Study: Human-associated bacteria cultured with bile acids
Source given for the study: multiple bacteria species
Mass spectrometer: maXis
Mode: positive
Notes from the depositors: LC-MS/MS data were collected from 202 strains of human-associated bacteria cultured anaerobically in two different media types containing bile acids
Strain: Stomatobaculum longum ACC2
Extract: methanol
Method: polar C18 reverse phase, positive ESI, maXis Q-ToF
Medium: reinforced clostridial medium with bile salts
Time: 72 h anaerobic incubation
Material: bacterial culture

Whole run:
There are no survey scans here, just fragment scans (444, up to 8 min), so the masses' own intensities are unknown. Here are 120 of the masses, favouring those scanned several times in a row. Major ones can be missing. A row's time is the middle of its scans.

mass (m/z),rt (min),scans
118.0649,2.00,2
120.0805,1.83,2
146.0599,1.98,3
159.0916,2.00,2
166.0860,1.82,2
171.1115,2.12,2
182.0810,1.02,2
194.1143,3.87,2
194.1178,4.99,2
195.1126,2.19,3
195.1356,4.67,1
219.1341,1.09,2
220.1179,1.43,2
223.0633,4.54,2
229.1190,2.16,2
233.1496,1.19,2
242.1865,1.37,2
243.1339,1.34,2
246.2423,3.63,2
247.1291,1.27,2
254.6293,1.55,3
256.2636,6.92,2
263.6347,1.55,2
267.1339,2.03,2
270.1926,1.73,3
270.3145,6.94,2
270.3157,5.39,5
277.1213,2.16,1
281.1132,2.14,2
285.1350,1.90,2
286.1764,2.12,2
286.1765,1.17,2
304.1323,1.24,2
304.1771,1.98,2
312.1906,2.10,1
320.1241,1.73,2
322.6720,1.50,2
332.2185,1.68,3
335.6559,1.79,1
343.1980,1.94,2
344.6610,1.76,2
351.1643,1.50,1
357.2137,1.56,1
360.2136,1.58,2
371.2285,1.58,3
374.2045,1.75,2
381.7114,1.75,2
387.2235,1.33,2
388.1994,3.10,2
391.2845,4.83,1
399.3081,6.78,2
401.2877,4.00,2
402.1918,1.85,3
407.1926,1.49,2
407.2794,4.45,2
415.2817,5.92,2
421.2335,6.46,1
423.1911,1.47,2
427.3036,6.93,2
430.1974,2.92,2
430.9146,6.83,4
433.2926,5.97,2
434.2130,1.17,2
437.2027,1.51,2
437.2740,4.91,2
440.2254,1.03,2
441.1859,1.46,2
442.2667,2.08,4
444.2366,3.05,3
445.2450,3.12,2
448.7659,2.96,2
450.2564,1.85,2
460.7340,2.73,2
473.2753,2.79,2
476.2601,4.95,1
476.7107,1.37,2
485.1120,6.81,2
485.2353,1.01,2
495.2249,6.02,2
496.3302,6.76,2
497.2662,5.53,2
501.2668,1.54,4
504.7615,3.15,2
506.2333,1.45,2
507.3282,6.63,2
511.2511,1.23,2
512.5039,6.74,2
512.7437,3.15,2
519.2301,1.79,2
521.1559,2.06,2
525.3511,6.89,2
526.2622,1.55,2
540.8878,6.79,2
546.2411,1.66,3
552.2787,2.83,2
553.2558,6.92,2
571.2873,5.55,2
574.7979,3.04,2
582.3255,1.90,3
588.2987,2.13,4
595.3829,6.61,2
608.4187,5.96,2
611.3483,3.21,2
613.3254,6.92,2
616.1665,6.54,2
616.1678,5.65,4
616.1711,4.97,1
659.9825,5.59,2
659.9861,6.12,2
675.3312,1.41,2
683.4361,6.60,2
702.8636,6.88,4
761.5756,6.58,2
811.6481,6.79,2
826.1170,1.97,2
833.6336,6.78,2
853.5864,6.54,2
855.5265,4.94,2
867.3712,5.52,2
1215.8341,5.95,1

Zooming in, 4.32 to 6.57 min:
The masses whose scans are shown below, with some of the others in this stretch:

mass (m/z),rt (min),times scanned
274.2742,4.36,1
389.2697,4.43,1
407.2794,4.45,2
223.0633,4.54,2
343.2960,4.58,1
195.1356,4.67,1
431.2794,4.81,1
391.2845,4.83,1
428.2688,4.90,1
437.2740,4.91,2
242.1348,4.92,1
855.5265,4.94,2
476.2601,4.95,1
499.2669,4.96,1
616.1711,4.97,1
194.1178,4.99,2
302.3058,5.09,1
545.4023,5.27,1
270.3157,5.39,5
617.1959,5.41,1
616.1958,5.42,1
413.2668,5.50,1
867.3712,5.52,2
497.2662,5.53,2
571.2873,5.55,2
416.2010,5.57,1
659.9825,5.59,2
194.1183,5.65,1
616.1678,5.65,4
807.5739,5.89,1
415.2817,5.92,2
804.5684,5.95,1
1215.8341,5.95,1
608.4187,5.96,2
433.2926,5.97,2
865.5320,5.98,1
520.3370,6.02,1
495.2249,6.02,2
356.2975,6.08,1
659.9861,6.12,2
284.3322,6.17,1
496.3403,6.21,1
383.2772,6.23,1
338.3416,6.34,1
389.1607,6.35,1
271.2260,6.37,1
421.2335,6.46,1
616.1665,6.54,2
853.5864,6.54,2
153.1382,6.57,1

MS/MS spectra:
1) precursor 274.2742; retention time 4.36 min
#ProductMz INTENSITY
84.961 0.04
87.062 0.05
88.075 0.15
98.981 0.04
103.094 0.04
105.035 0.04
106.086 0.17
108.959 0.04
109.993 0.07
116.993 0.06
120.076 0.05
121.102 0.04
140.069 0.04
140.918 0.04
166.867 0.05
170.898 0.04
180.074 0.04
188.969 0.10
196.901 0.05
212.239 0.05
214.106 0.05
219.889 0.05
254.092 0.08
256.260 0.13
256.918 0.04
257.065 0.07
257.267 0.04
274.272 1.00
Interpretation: Low-mass fragments fit 106.086 C4H12NO2+. No confident formula. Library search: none.

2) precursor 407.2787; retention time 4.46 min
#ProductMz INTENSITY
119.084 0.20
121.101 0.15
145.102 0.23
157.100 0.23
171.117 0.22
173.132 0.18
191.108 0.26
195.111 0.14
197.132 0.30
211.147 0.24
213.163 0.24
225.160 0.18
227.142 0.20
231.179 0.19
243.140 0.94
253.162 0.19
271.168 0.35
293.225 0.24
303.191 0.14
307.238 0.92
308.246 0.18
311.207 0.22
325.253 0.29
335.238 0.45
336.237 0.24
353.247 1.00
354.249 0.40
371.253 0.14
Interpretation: Ion formula C24H39O5+; adduct and structure open. A better scan would help confirm this. Much of the strong signal is not assigned to this ion.

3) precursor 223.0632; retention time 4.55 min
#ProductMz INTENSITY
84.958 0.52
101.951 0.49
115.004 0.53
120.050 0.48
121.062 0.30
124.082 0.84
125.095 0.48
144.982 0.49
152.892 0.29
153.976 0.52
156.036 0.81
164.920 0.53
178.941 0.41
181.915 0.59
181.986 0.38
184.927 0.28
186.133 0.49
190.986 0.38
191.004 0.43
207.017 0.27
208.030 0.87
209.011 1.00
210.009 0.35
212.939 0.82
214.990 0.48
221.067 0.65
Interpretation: Tentative composition C9H19S3+. A better scan would help confirm this. Much of the strong signal is not assigned to this ion.

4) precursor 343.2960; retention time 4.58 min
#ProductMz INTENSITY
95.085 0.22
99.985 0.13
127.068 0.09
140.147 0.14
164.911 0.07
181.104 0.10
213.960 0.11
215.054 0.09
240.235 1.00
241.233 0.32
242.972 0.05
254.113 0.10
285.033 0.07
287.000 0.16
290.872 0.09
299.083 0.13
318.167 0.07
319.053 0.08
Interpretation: Tentative composition C19H39N2O3+. Much of the strong signal is not assigned to this ion.

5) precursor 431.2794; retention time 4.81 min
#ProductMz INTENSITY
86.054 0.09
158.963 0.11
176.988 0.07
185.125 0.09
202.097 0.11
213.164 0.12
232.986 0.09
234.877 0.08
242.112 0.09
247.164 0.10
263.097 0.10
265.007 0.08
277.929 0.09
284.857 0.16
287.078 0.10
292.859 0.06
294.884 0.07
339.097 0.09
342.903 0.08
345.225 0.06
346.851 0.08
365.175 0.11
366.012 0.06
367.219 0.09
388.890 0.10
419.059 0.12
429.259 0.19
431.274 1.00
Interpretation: Tentative composition C24H40NaO5+. A better scan would help confirm this.

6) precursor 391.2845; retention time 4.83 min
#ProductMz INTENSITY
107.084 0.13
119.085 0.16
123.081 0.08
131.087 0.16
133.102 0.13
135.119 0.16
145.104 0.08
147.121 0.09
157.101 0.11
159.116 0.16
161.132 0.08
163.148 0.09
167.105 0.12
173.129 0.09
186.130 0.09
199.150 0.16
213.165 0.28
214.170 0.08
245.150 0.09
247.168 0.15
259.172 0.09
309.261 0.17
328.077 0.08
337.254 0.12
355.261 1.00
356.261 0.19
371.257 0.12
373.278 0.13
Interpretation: Ion formula C24H39O4+; adduct and structure open. A better scan would help confirm this.

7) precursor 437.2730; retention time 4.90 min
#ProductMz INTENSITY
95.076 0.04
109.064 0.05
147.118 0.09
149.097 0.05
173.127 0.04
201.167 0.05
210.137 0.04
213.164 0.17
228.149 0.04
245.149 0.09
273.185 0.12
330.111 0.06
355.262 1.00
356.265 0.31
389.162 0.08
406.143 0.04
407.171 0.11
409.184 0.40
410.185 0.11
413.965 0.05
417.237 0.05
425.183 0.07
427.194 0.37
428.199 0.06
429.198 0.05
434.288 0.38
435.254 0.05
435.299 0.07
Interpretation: Tentative composition C25H41O4S+. A better scan would help confirm this. Much of the strong signal is not assigned to this ion.

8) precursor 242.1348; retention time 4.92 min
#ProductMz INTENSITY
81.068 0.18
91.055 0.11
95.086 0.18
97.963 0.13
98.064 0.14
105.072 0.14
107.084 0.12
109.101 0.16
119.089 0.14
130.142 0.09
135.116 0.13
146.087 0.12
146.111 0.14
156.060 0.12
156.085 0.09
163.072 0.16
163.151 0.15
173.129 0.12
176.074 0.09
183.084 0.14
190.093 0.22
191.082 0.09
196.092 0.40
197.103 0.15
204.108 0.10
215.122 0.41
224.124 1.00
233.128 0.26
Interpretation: Precursor loses H2O to 224.124, C2H6O to 196.092. Low-mass fragments fit 91.055 C7H7+. No confident formula. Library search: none.

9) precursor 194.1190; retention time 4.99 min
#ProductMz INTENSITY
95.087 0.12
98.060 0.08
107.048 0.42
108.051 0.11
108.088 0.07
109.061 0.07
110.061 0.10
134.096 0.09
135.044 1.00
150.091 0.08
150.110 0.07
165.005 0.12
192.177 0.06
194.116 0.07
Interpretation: Tentative composition C11H16NO2+. Confidence 0.79.
Fragment ions: 98.060 = C5H8NO+ loss of C6H8O; 107.048 = C7H7O+ loss of C4H9NO; 134.096 = C9H12N+ loss of C2H4O2; 135.044 = C8H7O2+ loss of C3H9N; 150.091 = C9H12NO+ loss of C2H4O; 194.116 = precursor

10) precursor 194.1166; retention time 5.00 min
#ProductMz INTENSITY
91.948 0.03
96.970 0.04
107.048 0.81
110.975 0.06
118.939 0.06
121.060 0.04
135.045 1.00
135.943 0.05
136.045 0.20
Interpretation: Ion formula C11H16NO2+; adduct and structure open. A better scan would help confirm this. Confidence 0.96.
Fragment ions: 107.048 = C7H7O+ loss of C4H9NO; 135.045 = C8H7O2+ loss of C3H9N

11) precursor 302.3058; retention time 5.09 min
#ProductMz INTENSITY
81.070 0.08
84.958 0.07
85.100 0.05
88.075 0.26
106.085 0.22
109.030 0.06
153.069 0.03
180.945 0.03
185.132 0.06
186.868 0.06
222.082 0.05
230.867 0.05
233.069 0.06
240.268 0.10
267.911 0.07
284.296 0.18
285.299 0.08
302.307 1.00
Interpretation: Ion formula C18H40NO2+; adduct and structure open.

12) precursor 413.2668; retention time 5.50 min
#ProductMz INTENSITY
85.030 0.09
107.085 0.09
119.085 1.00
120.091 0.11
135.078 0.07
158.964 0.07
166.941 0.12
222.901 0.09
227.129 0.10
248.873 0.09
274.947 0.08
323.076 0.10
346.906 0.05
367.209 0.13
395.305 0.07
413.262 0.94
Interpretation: Low-mass fragments fit 119.085 C9H11+, 107.085 C8H11+. No confident formula. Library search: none.

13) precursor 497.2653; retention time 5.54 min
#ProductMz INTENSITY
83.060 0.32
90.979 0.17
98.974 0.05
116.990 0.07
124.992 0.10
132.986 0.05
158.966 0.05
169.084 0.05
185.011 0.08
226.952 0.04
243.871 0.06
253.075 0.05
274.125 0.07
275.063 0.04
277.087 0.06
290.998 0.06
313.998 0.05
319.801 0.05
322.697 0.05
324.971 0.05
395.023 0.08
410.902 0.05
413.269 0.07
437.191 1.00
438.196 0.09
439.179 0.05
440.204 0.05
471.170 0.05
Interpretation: Tentative composition C28H37N2O6+. Much of the strong signal is not assigned to this ion.

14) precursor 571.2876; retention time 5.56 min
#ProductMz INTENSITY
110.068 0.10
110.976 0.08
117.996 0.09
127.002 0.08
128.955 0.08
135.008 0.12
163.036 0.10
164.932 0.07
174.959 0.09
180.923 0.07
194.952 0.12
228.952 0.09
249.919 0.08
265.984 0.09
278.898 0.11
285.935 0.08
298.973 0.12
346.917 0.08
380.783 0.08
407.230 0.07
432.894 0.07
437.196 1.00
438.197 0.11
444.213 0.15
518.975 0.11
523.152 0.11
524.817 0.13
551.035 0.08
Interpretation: Tentative composition C32H43O9+. A better scan would help confirm this. Confidence 0.69.
Fragment ions: 127.002 = C5H3O4+; 437.196 = C26H29O6+; 444.213 = C25H32O7+•

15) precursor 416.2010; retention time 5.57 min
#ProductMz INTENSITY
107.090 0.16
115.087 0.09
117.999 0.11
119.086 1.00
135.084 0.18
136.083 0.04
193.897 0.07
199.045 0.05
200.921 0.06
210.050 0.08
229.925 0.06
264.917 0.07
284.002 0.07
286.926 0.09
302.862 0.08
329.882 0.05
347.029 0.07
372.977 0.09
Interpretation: Low-mass fragments fit 119.086 C9H11+, 115.087 C5H11N2O+. No confident formula. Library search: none.

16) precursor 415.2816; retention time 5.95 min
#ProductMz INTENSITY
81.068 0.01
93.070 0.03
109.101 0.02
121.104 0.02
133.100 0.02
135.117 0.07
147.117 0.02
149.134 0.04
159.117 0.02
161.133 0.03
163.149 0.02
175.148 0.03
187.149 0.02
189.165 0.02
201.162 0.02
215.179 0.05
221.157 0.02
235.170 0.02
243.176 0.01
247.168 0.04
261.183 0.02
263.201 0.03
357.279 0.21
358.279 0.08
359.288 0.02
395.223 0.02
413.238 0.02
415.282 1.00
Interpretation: Likely Deoxycholic acid, CC(CCC(=O)O)C1CCC2C3CCC4CC(O)CCC4(C)C3CC(O)C12C or a close isomer (C24H40O4, [M+Na]+). Confidence 0.87. Likely class: Steroids and steroid derivatives.
Fragment ions: 93.070 = C7H9+; 109.101 = C8H13+; 133.100 = C10H13+; 135.117 = C10H15+; 147.117 = C11H15+; 159.117 = C12H15+; 161.133 = C12H17+; 175.148 = C13H19+; 187.149 = C14H19+; 215.179 = C16H23+; 235.170 = C15H23O2+; 247.168 = C16H23O2+; 261.183 = C15H26NaO2+; 263.201 = C17H27O2+; 357.279 = C24H37O2+; 415.282 = precursor
Possible structures for C24H40O4 [M+Na]+ (probability): Deoxycholic acid, CC(CCC(=O)O)C1CCC2C3CCC4CC(O)CCC4(C)C3CC(O)C12C (0.33); CC(CCC(=O)O)C1CCC2C3CCC4CC(O)CCC4(C)C3C(O)CC12C (0.08); CC(CCC(=O)O)C1CC(O)C2C3CCC4CC(O)CCC4(C)C3CCC12C (0.04); Avideoxycholic acid, CC(CCC(=O)O)C1C(O)CC2C3CCC4CC(O)CCC4(C)C3CCC21C (0.04); 1beta,3alpha-Dihydroxy-5beta-cholan-24-oic Acid, CC(CCC(=O)O)C1CCC2C3CCC4CC(O)CC(O)C4(C)C3CCC12C (0.03); other (0.48)

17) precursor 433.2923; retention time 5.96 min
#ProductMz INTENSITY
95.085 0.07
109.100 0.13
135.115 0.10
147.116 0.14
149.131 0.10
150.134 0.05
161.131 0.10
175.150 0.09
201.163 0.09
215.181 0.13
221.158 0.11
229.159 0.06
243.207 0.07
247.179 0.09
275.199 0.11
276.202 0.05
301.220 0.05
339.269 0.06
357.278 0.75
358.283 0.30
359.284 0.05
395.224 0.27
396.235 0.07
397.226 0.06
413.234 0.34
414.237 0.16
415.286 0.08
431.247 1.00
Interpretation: Ion formula C24H42NaO5+; adduct and structure open. This ion alone may not settle the call.

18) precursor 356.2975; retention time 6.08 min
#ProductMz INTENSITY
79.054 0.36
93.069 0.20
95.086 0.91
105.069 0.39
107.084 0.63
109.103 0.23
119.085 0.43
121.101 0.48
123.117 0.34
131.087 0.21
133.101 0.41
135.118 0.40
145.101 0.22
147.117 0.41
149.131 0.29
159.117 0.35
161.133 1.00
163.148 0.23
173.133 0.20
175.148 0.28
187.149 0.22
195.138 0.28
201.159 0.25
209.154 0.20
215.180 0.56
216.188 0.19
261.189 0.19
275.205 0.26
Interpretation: Low-mass fragments fit 147.117 C11H15+, 145.101 C11H13+, 133.101 C10H13+, 123.117 C9H15+, 121.101 C9H13+, 119.085 C9H11+, 95.086 C7H11+, 93.069 C7H9+, 79.054 C6H7+. No confident formula. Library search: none.

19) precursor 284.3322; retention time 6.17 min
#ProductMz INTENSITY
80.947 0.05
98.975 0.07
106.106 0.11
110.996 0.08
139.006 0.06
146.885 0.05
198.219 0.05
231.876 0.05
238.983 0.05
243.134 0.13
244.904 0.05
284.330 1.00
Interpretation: Tentative composition C19H42N+. A better scan would help confirm this.

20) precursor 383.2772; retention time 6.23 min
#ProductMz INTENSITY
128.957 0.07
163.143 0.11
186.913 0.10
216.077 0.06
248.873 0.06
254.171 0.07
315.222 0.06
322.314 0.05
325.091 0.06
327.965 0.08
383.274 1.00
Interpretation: Tentative composition C20H40NaO5+. This ion alone may not settle the call.

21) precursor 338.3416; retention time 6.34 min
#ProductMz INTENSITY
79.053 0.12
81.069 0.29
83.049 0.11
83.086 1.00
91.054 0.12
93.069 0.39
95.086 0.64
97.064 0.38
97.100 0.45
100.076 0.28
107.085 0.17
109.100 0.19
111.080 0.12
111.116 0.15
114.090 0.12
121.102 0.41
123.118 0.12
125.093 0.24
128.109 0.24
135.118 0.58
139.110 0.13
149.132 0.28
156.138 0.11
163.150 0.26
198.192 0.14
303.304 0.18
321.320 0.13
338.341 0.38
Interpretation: Ion C22H44NO+, likely [M+H]+ of C22H43NO; structure open. Confidence 0.94. Likely class: Fatty Acyls.
Fragment ions: 83.049 = C5H7O+; 83.086 = C6H11+; 91.054 = C7H7+; 93.069 = C7H9+; 95.086 = C7H11+; 97.064 = C6H9O+; 100.076 = C5H10NO+; 107.085 = C8H11+; 111.080 = C7H11O+; 111.116 = C8H15+; 121.102 = C9H13+; 135.118 = C10H15+; 149.132 = C11H17+; 156.138 = C9H18NO+; 303.304 = C22H39+ loss of H2O + NH3; 338.341 = precursor

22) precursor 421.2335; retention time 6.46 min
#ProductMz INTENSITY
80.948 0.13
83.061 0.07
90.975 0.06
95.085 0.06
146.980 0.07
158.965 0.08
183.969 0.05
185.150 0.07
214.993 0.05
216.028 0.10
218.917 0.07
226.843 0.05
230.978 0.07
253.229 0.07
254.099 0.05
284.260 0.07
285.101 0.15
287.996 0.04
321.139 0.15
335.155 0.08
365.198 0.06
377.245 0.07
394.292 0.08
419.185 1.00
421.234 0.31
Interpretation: Ion formula C18H39NaO7P+; adduct and structure open. A better scan would help confirm this. Much of the strong signal is not assigned to this ion.

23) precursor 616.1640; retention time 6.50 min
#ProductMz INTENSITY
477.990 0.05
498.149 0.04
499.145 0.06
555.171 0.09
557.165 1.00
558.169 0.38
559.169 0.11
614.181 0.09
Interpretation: Candidate ion formulas, none certain: C33H30NO9S+, score 0.30; C27H31NNaO14+, score 0.12. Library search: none.

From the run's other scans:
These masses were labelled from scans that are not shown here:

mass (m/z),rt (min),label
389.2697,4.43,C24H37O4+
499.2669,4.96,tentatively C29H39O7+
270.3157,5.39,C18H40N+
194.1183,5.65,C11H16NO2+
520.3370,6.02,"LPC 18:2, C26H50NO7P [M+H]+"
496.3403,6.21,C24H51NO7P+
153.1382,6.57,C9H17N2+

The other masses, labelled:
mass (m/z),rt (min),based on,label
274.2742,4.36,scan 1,no label
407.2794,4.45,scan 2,probably C24H39O5+ (the spectrum may be mixed)
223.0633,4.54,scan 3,tentatively C9H19S3+ (the spectrum may be mixed)
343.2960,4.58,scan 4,tentatively C19H39N2O3+ (the spectrum may be mixed)
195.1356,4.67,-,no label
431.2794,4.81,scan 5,tentatively C24H40NaO5+
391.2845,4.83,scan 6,probably C24H39O4+
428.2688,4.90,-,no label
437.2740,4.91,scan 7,tentatively C25H41O4S+ (the spectrum may be mixed)
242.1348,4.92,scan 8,no label
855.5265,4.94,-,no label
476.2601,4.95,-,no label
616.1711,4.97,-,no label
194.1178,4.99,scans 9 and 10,tentatively C11H16NO2+
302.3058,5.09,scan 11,probably C18H40NO2+
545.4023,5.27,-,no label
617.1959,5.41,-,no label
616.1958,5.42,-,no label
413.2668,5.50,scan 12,no label
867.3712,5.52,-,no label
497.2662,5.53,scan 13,tentatively C28H37N2O6+ (the spectrum may be mixed)
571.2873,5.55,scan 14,tentatively C32H43O9+
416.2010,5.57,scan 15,no label
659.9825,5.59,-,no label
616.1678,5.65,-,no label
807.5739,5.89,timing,probably [2M+Na]+ of the molecule that gives 415.2817 (likely Deoxycholic acid or an isomer)
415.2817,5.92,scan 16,"likely Deoxycholic acid or an isomer, C24H40O4 [M+Na]+"
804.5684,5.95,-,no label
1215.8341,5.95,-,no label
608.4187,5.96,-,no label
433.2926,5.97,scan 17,probably C24H42NaO5+
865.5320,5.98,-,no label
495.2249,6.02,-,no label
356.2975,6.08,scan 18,no label
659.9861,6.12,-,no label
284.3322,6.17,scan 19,tentatively C19H42N+
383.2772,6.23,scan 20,tentatively C20H40NaO5+
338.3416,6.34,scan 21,probably C22H43NO [M+H]+
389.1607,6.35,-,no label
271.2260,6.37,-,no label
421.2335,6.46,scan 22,probably C18H39NaO7P+ (the spectrum may be mixed)
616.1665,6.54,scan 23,no label
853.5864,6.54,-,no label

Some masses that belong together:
- At 5.92 min, 2 masses probably come from one molecule, likely Deoxycholic acid or an isomer (C24H40O4): 415.2817 [M+Na]+ and 807.5739 [2M+Na]+.